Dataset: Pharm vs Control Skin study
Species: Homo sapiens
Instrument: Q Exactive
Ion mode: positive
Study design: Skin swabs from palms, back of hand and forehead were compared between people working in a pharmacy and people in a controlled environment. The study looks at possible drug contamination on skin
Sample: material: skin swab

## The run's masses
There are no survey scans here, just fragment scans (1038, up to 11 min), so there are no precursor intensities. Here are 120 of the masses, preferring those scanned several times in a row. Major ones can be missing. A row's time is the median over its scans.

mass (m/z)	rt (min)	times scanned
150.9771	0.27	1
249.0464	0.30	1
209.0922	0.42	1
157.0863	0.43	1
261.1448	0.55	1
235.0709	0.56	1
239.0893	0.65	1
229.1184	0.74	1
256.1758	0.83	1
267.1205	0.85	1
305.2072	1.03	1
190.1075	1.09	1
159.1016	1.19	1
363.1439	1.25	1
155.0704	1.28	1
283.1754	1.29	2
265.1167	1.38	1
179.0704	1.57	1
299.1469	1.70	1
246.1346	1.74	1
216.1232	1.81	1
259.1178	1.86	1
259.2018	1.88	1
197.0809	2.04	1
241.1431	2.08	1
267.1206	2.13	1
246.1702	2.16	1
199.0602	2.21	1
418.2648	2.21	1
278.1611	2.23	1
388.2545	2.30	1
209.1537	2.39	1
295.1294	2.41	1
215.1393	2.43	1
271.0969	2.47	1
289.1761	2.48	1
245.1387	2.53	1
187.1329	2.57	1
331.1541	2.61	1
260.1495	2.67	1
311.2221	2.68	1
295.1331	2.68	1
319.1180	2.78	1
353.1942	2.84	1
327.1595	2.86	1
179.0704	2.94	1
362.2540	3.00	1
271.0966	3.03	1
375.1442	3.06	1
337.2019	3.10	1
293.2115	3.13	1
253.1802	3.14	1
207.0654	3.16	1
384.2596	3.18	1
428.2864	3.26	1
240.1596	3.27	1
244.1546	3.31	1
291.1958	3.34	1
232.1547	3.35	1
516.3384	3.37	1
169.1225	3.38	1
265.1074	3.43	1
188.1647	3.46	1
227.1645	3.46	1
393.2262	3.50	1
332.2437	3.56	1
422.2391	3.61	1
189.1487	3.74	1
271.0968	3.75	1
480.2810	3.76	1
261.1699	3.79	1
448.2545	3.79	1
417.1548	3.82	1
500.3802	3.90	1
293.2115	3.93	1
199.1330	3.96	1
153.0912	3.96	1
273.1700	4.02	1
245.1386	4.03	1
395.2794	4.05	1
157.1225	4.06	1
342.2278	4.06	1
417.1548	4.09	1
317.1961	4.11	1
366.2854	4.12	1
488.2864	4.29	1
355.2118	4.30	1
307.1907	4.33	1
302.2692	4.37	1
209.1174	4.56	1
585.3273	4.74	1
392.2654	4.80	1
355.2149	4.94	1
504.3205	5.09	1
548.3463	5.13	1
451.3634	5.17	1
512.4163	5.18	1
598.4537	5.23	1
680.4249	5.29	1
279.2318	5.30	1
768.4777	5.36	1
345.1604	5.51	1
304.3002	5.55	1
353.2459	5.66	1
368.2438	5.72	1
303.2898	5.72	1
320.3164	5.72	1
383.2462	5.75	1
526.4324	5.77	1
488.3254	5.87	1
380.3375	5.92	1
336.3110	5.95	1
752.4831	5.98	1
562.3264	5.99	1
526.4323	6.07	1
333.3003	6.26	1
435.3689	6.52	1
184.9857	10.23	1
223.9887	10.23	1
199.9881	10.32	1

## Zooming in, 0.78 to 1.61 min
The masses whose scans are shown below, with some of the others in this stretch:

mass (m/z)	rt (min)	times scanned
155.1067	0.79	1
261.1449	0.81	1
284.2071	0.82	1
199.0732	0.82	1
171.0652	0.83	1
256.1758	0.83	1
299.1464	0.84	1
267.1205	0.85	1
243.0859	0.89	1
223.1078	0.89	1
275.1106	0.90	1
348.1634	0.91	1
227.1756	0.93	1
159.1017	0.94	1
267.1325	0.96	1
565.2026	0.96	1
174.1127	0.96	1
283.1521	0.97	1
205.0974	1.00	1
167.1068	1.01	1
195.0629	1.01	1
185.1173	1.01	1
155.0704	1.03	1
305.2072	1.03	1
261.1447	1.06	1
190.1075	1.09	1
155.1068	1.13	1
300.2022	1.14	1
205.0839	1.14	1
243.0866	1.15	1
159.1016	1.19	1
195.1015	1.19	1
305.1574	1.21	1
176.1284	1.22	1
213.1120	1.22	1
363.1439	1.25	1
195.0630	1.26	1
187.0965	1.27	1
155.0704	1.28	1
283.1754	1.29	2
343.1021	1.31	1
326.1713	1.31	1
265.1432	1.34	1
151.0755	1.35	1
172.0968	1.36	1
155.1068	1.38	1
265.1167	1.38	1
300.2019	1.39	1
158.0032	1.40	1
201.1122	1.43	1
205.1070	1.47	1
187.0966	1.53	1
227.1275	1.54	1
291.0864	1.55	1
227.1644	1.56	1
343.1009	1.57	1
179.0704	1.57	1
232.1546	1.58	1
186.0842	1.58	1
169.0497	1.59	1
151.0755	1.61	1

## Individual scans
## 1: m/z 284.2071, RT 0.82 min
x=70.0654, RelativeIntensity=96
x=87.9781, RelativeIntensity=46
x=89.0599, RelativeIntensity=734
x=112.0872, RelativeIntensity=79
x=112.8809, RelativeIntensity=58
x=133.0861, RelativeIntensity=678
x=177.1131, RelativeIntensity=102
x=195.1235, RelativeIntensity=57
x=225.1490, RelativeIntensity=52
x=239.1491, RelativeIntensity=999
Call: [M+NH4]+ of C12H26O6; best candidate, uncertain: 3,6,9,12,15-Pentaoxaheptadecan-1-ol, CCOCCOCCOCCOCCOCCO. Confidence 0.54.
Chance of each structure for C12H26O6 [M+NH4]+:
- 3,6,9,12,15-Pentaoxaheptadecan-1-ol, CCOCCOCCOCCOCCOCCO (0.54)
- none of these (0.46)
Peak formulas, by exact mass:
- 89.0599 C4H9O2+
- 133.0861 C6H13O3+
- 195.1235 C8H19O5+ loss of C4H11NO
- 239.1491 C10H23O6+ loss of C2H7N

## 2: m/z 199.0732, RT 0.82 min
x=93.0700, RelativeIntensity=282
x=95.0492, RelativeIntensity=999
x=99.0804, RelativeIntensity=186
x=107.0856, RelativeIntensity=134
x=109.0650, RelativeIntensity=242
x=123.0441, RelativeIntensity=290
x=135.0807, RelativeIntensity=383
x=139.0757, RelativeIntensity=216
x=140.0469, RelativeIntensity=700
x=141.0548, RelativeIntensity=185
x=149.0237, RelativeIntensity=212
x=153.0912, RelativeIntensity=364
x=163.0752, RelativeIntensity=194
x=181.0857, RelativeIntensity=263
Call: Fragments with one fitting formula: 141.0548 C7H9O3+, 135.0807 C9H11O+, 123.0441 C7H7O2+, 109.0650 C7H9O+, 107.0856 C8H11+, 99.0804 C6H11O+, 95.0492 C6H7O+, 93.0700 C7H9+.

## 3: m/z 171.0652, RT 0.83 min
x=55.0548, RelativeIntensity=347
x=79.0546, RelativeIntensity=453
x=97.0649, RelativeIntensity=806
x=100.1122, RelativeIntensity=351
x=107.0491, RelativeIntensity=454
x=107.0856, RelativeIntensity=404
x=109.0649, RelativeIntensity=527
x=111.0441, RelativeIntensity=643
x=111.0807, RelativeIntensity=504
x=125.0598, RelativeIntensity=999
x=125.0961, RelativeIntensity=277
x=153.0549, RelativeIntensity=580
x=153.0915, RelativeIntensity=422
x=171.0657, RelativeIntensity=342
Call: Likely formula C8H10O4 ([M+H]+, ion C8H11O4+). Confidence 0.77.
Chance of each structure for C8H10O4 [M+H]+:
- 3,4-dihydroxyphenylglycol, OCC(O)c1ccc(O)c(O)c1 (0.07)
- 1,6-dihydroxy-2-methylcyclohexa-2,4-dienecarboxylic acid, CC1=CC=CC(O)C1(O)C(=O)O (0.03)
- none of these (0.90)
Peak formulas, by exact mass:
- 55.0548 C4H7+ loss of C4H4O4
- 79.0546 C6H7+ loss of C2H4O4
- 97.0649 C6H9O+ loss of C2H2O3
- 107.0491 C7H7O+ loss of CH2O2 + H2O
- 109.0649 C7H9O+ loss of CH2O3
- 111.0441 C6H7O2+ loss of C2H4O2
- 125.0598 C7H9O2+ loss of CH2O2
- 153.0549 C8H9O3+ loss of H2O
- 171.0657 precursor

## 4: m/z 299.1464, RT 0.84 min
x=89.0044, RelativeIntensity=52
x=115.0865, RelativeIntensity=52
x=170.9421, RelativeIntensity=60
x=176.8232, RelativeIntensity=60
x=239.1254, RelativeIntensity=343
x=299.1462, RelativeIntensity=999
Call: [M+H]+ of C11H18N6O4; best candidate, uncertain: 13-O-Acetyldecarbamoylsaxitoxin, CC(=O)OCC1N=C(N)N2CCC(O)(O)C23NC(N)=NC13. Confidence 0.52.
Chance of each structure for C11H18N6O4 [M+H]+:
- 13-O-Acetyldecarbamoylsaxitoxin, CC(=O)OCC1N=C(N)N2CCC(O)(O)C23NC(N)=NC13 (0.52)
- none of these (0.48)
Peak formulas, by exact mass:
- 115.0865 C5H11N2O+ loss of C6H8N4O3
- 239.1254 C9H15N6O2+ loss of C2H4O2
- 299.1462 precursor

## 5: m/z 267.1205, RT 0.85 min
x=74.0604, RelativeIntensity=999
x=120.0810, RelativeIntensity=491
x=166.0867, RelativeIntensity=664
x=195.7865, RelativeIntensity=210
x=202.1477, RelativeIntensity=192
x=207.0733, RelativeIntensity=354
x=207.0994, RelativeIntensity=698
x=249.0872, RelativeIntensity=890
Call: Precursor loses C2H4O2 to 207.0994. Fragments with one fitting formula: 120.0810 C8H10N+, 74.0604 C3H8NO+.

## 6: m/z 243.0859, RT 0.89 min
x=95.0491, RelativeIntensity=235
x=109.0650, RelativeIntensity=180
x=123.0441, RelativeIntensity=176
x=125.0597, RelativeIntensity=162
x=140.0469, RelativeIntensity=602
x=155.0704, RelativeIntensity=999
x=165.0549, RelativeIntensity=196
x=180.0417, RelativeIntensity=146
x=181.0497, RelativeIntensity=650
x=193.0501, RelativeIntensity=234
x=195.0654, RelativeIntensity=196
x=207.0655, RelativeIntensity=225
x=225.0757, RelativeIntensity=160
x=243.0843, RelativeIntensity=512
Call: Precursor loses H2O to 225.0757, 2 H2O to 207.0655. Candidate ion formulas, none certain: C11H15O6+, score 0.88. Top candidate: [M+H]+ of C11H14O6. If C11H15O6+: fragments: 225.0757 C11H13O5+, 207.0655 C11H11O4+, 195.0654 C10H11O4+, 193.0501 C10H9O4+, 181.0497 C9H9O4+, 165.0549 C9H9O3+, 155.0704 C8H11O3+, 125.0597 C7H9O2+, 123.0441 C7H7O2+, 109.0650 C7H9O+, 95.0491 C6H7O+.

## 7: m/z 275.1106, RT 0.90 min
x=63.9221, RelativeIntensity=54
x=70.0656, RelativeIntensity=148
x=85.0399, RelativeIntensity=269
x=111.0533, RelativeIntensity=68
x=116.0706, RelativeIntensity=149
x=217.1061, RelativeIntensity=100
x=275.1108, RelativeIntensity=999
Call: Fragments with one fitting formula: 116.0706 C5H10NO2+, 85.0399 C3H5N2O+, 70.0656 C4H8N+.

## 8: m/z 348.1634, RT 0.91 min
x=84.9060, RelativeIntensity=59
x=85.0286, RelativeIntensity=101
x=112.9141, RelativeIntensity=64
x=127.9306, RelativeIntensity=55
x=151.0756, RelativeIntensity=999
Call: Fragments with one fitting formula: 151.0756 C9H11O2+, 85.0286 C4H5O2+. Candidate ion formulas, none certain: C19H26NO3S+, score 0.20; C13H27NNaO8+, score 0.10.

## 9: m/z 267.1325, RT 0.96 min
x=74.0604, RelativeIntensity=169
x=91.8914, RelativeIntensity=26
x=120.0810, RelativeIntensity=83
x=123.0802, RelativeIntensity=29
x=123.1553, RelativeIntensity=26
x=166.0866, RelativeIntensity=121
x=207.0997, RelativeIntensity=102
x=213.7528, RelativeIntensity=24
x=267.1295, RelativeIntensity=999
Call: Fragments with one fitting formula: 166.0866 C9H12NO2+, 123.0802 C8H11O+, 120.0810 C8H10N+, 74.0604 C3H8NO+.

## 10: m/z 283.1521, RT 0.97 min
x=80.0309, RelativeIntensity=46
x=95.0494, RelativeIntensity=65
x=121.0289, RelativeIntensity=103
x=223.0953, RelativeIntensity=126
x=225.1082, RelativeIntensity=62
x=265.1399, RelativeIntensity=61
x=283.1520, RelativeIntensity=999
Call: Tentative composition C13H24NaO5+. Confidence 0.58.
Peak formulas, by exact mass:
- 95.0494 C6H7O+
- 121.0289 C7H5O2+
- 223.0953 C10H16NaO4+ loss of C3H8O
- 283.1520 precursor

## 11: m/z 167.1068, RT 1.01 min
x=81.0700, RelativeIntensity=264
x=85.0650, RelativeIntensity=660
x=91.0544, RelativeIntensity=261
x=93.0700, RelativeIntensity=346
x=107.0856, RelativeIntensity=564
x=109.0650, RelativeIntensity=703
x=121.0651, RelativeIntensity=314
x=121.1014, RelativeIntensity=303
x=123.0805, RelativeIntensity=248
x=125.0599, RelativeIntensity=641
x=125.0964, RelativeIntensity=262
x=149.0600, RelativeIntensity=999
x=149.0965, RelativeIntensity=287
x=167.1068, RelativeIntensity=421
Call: The ion is C10H15O2+. Possibly formed in the source. Confidence 1.00.
Peak formulas, by exact mass:
- 81.0700 C6H9+ loss of C4H6O2
- 85.0650 C5H9O+ loss of C5H6O
- 91.0544 C7H7+ loss of C3H8O2
- 93.0700 C7H9+ loss of C3H6O2
- 107.0856 C8H11+ loss of C2H4O2
- 109.0650 C7H9O+ loss of C3H6O
- 121.0651 C8H9O+ loss of C2H6O
- 121.1014 C9H13+ loss of CH2O2
- 123.0805 C8H11O+ loss of C2H4O
- 125.0599 C7H9O2+ loss of C3H6
- 125.0964 C8H13O+ loss of C2H2O
- 149.0965 C10H13O+ loss of H2O
- 167.1068 precursor

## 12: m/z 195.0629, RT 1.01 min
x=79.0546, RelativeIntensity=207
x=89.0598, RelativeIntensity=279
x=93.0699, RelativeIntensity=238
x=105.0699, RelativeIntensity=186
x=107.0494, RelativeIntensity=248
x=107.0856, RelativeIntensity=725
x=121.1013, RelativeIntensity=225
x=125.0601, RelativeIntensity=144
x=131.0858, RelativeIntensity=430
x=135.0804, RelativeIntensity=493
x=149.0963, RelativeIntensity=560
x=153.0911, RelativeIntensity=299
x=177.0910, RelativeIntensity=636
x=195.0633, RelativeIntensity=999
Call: Tentative composition C8H12NaO4+.

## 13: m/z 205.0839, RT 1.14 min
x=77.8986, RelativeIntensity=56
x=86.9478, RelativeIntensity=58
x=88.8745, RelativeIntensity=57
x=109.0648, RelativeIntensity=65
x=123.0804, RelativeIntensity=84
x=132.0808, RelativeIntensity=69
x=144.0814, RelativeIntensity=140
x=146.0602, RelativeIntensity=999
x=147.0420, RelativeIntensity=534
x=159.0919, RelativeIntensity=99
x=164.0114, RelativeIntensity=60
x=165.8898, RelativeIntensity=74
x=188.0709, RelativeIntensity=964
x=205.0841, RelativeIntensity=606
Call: The ion is C10H14NaO3+. This ion alone may not settle the call. Much of the strong signal is not assigned to this ion.

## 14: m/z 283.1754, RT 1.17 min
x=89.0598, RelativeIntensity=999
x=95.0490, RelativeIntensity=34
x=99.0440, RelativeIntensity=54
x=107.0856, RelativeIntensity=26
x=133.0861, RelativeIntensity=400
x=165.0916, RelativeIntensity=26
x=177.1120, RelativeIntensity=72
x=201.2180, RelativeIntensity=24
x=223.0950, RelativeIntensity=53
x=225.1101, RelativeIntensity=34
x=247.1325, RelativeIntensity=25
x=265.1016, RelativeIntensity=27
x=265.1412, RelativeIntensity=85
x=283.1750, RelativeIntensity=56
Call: Likely Hexaethylene glycol, OCCOCCOCCOCCOCCOCCO (C12H26O7, [M+H]+). Confidence 0.84. Class: Organooxygen compounds.
Chance of each structure for C12H26O7 [M+H]+:
- Hexaethylene glycol, OCCOCCOCCOCCOCCOCCO (0.84)
- none of these (0.16)
Peak formulas, by exact mass:
- 89.0598 C4H9O2+ from *CCOCCO
- 99.0440 C5H7O2+
- 133.0861 C6H13O3+ from *CCOCCOCCO
- 177.1120 C8H17O4+ from *CCOCCOCCOCCO
- 283.1750 precursor

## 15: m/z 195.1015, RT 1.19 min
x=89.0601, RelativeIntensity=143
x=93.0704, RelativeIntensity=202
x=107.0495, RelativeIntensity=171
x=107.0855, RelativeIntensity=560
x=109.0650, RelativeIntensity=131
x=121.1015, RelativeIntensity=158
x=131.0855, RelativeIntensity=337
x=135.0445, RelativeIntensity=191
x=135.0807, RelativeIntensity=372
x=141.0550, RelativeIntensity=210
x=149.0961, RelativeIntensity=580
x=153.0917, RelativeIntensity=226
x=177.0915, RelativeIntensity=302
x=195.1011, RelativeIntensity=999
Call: Precursor loses H2O to 177.0915, CH2O2 to 149.0961, C2H4O2 to 135.0807, CH2O2 + H2O to 131.0855. Fragments with one fitting formula: 153.0917 C9H13O2+, 149.0961 C10H13O+, 141.0550 C7H9O3+, 135.0807 C9H11O+, 131.0855 C10H11+, 121.1015 C9H13+, 109.0650 C7H9O+, 107.0855 C8H11+, 107.0495 C7H7O+, 93.0704 C7H9+, 89.0601 C4H9O2+.

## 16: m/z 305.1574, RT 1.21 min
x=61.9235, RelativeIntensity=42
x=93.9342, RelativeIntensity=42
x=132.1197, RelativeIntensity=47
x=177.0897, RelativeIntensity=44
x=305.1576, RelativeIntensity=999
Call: Elutes with scan 14, and together they fit one molecule, C12H26O7, as [M+H]+ there and [M+Na]+ here. So this ion is probably C12H26NaO7+.

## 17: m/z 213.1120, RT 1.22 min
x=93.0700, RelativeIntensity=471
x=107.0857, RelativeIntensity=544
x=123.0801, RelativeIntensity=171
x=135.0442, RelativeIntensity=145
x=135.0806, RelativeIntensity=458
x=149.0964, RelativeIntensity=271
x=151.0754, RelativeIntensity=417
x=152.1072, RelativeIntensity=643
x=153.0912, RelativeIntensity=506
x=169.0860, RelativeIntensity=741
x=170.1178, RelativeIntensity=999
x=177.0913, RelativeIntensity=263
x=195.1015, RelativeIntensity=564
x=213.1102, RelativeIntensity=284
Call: The ion is C11H17O4+. Confidence 0.99.
Peak formulas, by exact mass:
- 93.0700 C7H9+ loss of C4H8O4
- 107.0857 C8H11+ loss of C3H6O4
- 123.0801 C8H11O+ loss of C3H6O3
- 135.0442 C8H7O2+
- 135.0806 C9H11O+ loss of C2H6O3
- 149.0964 C10H13O+ loss of CH2O2 + H2O
- 151.0754 C9H11O2+ loss of C2H6O2
- 153.0912 C9H13O2+ loss of C2H4O2
- 169.0860 C9H13O3+ loss of C2H4O
- 177.0913 C11H13O2+ loss of 2 H2O
- 195.1015 C11H15O3+ loss of H2O
- 213.1102 precursor

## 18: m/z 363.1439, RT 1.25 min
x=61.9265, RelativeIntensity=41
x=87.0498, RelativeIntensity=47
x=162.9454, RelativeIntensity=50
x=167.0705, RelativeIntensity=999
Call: Tentative composition C19H23O7+. Confidence 0.83.
Peak formulas, by exact mass:
- 167.0705 C9H11O3+ loss of C10H12O4

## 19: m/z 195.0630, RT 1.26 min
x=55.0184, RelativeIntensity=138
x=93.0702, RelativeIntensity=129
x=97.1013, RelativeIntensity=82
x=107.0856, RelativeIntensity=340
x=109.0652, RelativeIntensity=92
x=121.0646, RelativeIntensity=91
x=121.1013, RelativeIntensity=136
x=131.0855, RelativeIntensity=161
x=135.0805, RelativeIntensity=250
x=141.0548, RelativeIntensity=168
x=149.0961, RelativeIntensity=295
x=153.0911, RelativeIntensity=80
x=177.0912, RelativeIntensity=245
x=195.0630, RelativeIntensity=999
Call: Fragments with one fitting formula: 141.0548 C7H9O3+, 121.0646 C8H9O+, 109.0652 C7H9O+, 93.0702 C7H9+, 55.0184 C3H3O+.

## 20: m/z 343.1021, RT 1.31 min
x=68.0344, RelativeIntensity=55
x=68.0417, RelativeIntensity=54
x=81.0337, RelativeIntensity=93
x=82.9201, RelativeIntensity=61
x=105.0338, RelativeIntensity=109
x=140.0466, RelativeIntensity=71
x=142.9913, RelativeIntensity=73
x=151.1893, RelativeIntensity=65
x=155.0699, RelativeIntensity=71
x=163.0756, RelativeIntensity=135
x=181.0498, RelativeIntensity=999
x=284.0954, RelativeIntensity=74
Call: [M+H-H2O]+ of C15H20O10; probably COc1cc(C(=O)OCC2OC(O)C(O)C(O)C2O)cc(OC)c1O or a near isomer. Confidence 0.70.
Peak formulas, by exact mass:
- 81.0337 C5H5O+
- 105.0338 C7H5O+
- 155.0699 C8H11O3+ loss of C7H8O6
- 163.0756 C10H11O2+ loss of C5H8O7
- 181.0498 C9H9O4+ loss of C6H10O5

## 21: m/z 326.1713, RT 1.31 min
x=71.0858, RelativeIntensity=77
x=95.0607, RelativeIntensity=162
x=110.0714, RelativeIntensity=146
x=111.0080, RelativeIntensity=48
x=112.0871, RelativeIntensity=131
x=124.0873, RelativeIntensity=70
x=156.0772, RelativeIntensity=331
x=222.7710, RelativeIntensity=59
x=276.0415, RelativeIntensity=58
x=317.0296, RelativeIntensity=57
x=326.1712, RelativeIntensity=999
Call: Tentative composition C15H24N3O5+. Confidence 0.68. Class: Carboxylic acids and derivatives.
Chance of each structure for C15H23N3O5 [M+H]+:
- O=C(O)CCCCCCCC(=O)NC(Cc1cnc[nH]1)C(=O)O (in silico) (0.19)
- none of these (0.81)
Peak formulas, by exact mass:
- 71.0858 C5H11+
- 95.0607 C5H7N2+
- 110.0714 C5H8N3+
- 111.0080 C5H3O3+
- 112.0871 C5H10N3+
- 124.0873 C6H10N3+
- 156.0772 C6H10N3O2+ loss of C9H14O3
- 326.1712 precursor

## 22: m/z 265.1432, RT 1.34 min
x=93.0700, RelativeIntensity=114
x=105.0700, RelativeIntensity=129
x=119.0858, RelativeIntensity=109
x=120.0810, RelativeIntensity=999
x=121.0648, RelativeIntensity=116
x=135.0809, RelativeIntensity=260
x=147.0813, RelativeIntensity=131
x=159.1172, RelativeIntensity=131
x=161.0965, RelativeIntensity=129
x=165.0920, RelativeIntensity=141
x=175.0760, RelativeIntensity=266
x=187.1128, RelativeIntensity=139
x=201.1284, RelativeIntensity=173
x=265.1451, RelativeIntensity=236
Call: Precursor loses CH2O2 + H2O to 201.1284, C6H10O4 to 119.0858. Fragments with one fitting formula: 159.1172 C12H15+, 135.0809 C9H11O+, 121.0648 C8H9O+, 120.0810 C8H10N+, 119.0858 C9H11+, 105.0700 C8H9+, 93.0700 C7H9+.

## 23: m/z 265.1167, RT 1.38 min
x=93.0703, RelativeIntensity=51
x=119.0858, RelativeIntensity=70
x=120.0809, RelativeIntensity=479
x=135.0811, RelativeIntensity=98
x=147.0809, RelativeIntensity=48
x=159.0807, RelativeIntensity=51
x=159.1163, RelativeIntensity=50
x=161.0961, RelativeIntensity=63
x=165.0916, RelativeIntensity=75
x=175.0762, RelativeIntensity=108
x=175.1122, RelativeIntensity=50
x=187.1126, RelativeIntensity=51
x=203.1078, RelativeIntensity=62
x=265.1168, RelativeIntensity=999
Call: Fragments with one fitting formula: 165.0916 C10H13O2+, 161.0961 C11H13O+, 135.0811 C9H11O+, 120.0809 C8H10N+, 119.0858 C9H11+, 93.0703 C7H9+.

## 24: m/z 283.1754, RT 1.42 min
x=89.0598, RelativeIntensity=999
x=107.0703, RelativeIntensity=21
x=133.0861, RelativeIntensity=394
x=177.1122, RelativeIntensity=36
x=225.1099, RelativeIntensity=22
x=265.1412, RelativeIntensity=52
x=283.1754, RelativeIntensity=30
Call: Likely Hexaethylene glycol, OCCOCCOCCOCCOCCOCCO (C12H26O7, [M+H]+). Confidence 0.82. Class: Organooxygen compounds.
Chance of each structure for C12H26O7 [M+H]+:
- Hexaethylene glycol, OCCOCCOCCOCCOCCOCCO (0.82)
- none of these (0.18)
Peak formulas, by exact mass:
- 89.0598 C4H9O2+ from *CCOCCO
- 133.0861 C6H13O3+ from *CCOCCOCCO
- 283.1754 precursor

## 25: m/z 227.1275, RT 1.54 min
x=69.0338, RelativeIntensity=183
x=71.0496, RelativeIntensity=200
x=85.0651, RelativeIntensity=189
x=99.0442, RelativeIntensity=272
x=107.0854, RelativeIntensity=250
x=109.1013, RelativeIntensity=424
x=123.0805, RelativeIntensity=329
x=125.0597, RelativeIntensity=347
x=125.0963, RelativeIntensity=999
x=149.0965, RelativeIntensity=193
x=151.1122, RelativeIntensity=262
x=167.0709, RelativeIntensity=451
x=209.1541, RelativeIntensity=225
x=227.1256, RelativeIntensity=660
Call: Fragments with one fitting formula: 167.0709 C9H11O3+, 151.1122 C10H15O+, 149.0965 C10H13O+, 125.0963 C8H13O+, 125.0597 C7H9O2+, 123.0805 C8H11O+, 109.1013 C8H13+, 107.0854 C8H11+, 99.0442 C5H7O2+, 85.0651 C5H9O+, 71.0496 C4H7O+, 69.0338 C4H5O+. Candidate ion formulas, none certain: C12H19O4+, score 0.43. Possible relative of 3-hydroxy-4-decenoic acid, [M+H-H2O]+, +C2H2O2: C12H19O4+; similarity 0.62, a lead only.

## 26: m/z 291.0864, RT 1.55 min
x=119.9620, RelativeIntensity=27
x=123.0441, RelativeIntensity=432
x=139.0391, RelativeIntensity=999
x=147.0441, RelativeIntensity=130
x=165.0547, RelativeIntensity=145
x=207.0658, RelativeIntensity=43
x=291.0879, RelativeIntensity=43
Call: Likely epicatechin, Oc1cc(O)c2c(c1)OC(c1ccc(O)c(O)c1)C(O)C2 (C15H14O6, [M+H]+). Confidence 0.84. Class: Flavonoids.
Chance of each structure for C15H14O6 [M+H]+:
- epicatechin, Oc1cc(O)c2c(c1)OC(c1ccc(O)c(O)c1)C(O)C2 (0.84)
- none of these (0.16)
Peak formulas, by exact mass:
- 123.0441 C7H7O2+ loss of C8H8O4
- 139.0391 C7H7O3+ loss of C8H8O3
- 147.0441 C9H7O2+ loss of C6H8O4
- 165.0547 C9H9O3+ loss of C6H6O3
- 207.0658 C11H11O4+ loss of C4H4O2
- 291.0879 precursor

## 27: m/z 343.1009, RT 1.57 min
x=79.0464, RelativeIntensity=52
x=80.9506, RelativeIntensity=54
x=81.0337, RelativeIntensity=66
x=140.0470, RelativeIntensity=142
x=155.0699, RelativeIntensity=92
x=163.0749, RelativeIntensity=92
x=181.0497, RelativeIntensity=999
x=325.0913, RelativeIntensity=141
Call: Precursor loses H2O to 325.0913. Fragments with one fitting formula: 81.0337 C5H5O+. Candidate ion formulas, none certain: C9H20N4O8P+, score 0.16.

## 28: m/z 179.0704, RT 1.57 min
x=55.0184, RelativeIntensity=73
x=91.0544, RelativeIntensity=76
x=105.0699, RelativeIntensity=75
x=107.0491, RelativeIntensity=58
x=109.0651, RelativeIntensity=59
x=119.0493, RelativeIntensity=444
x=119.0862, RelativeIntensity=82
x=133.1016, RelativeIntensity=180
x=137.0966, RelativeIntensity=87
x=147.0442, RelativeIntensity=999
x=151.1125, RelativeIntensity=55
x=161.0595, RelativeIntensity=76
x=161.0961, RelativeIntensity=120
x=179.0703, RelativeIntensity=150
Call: [M+H]+ of C10H10O3; a weak lead is Methyl 4-hydroxycinnamate, COC(=O)C=Cc1ccc(O)cc1 or something close to it. Confidence 0.53.
Chance of each structure for C10H10O3 [M+H]+:
- Methyl 4-hydroxycinnamate, COC(=O)C=Cc1ccc(O)cc1 (0.39)
- Coniferyl aldehyde, COc1cc(C=CC=O)ccc1O (0.07)
- none of these (0.54)
Peak formulas, by exact mass:
- 55.0184 C3H3O+ loss of C7H8O2
- 91.0544 C7H7+ loss of C3H4O3
- 105.0699 C8H9+ loss of C2H2O3
- 107.0491 C7H7O+ loss of C3H4O2
- 109.0651 C7H9O+ loss of C3H2O2
- 119.0493 C8H7O+ loss of C2H4O2
- 147.0442 C9H7O2+ loss of CH4O
- 161.0595 C10H9O2+ loss of H2O
- 179.0703 precursor

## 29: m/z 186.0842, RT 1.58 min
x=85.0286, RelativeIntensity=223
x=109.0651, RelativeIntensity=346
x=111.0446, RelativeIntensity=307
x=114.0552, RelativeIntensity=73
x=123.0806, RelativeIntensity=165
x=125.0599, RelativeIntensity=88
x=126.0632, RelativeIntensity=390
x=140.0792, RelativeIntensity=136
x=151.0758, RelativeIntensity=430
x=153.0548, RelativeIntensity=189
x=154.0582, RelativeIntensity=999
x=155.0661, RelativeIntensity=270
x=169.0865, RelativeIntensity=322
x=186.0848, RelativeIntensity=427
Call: The ion is C9H13O4+. The selected precursor is its M+1 isotope peak.

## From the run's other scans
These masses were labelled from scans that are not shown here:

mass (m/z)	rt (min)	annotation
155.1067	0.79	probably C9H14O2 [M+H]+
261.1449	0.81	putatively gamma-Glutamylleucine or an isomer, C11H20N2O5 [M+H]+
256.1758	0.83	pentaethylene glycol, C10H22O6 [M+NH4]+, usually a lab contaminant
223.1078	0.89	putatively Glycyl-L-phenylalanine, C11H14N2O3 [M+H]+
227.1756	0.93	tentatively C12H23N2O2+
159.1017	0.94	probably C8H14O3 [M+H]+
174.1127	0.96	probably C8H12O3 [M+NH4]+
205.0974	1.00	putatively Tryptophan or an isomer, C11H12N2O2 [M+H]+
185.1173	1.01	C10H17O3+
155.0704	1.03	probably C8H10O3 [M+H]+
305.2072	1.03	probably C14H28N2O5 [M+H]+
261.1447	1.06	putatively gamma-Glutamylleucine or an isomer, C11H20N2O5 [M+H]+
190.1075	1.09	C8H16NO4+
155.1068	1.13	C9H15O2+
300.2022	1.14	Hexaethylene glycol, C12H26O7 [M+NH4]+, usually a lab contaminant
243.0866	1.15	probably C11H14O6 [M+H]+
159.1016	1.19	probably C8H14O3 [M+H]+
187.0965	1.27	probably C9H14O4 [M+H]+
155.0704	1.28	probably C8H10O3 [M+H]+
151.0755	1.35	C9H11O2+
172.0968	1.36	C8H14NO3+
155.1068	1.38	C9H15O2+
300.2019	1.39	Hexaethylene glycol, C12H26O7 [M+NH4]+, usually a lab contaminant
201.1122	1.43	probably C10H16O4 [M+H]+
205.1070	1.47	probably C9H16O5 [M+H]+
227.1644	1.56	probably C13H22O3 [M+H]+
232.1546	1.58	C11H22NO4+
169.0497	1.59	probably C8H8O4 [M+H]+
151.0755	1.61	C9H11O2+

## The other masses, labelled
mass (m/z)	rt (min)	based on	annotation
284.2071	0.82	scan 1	tentatively 3,6,9,12,15-Pentaoxaheptadecan-1-ol, C12H26O6 [M+NH4]+, usually a lab contaminant
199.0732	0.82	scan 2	unknown
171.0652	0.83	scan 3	probably C8H10O4 [M+H]+
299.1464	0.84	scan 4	tentatively 13-O-Acetyldecarbamoylsaxitoxin, C11H18N6O4 [M+H]+
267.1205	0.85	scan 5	unknown
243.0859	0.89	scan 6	unknown
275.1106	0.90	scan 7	unknown
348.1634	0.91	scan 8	unknown
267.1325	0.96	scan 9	unknown
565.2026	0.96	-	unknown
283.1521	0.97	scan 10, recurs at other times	tentatively C13H24NaO5+ (perhaps background, or a peak's tail)
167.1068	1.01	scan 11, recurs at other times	C10H15O2+ (perhaps background, or a peak's tail)
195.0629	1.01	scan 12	tentatively C8H12NaO4+
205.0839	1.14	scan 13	probably C10H14NaO3+ (the spectrum may be mixed)
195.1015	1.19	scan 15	unknown
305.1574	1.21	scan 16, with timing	probably [M+Na]+ of the molecule that gives 283.1754 (likely Hexaethylene glycol), usually a lab contaminant
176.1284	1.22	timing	probably [M+NH4]+ of the molecule that gives 159.1016 (C8H14O3)
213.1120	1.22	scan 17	C11H17O4+
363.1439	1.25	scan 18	tentatively C19H23O7+
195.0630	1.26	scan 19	unknown
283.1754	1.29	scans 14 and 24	likely Hexaethylene glycol, C12H26O7 [M+H]+, usually a lab contaminant
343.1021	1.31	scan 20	likely COc1cc(C(=O)OCC2OC(O)C(O)C(O)C2O)cc(OC)c1O or an isomer, C15H20O10 [M+H-H2O]+
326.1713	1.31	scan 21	tentatively C15H24N3O5+
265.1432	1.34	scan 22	unknown
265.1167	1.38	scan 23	unknown
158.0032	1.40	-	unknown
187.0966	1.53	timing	probably [M+H-H2O]+ of the molecule that gives 205.1070 (C9H16O5)
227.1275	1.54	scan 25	unknown
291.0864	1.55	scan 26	likely epicatechin, C15H14O6 [M+H]+
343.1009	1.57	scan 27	unknown
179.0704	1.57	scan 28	tentatively Methyl 4-hydroxycinnamate or an isomer, C10H10O3 [M+H]+
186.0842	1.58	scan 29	perhaps an isotope peak of C9H13O4+

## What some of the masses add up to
- At 1.19 min, 2 masses probably come from one molecule, C8H14O3: 159.1016 [M+H]+ and 176.1284 [M+NH4]+.
- At 1.29 min, 2 masses probably come from one molecule, likely Hexaethylene glycol (C12H26O7), usually a lab contaminant: 283.1754 [M+H]+ and 305.1574 [M+Na]+.
- At 1.47 min, 2 masses probably come from one molecule, C9H16O5: 205.1070 [M+H]+ and 187.0966 [M+H-H2O]+.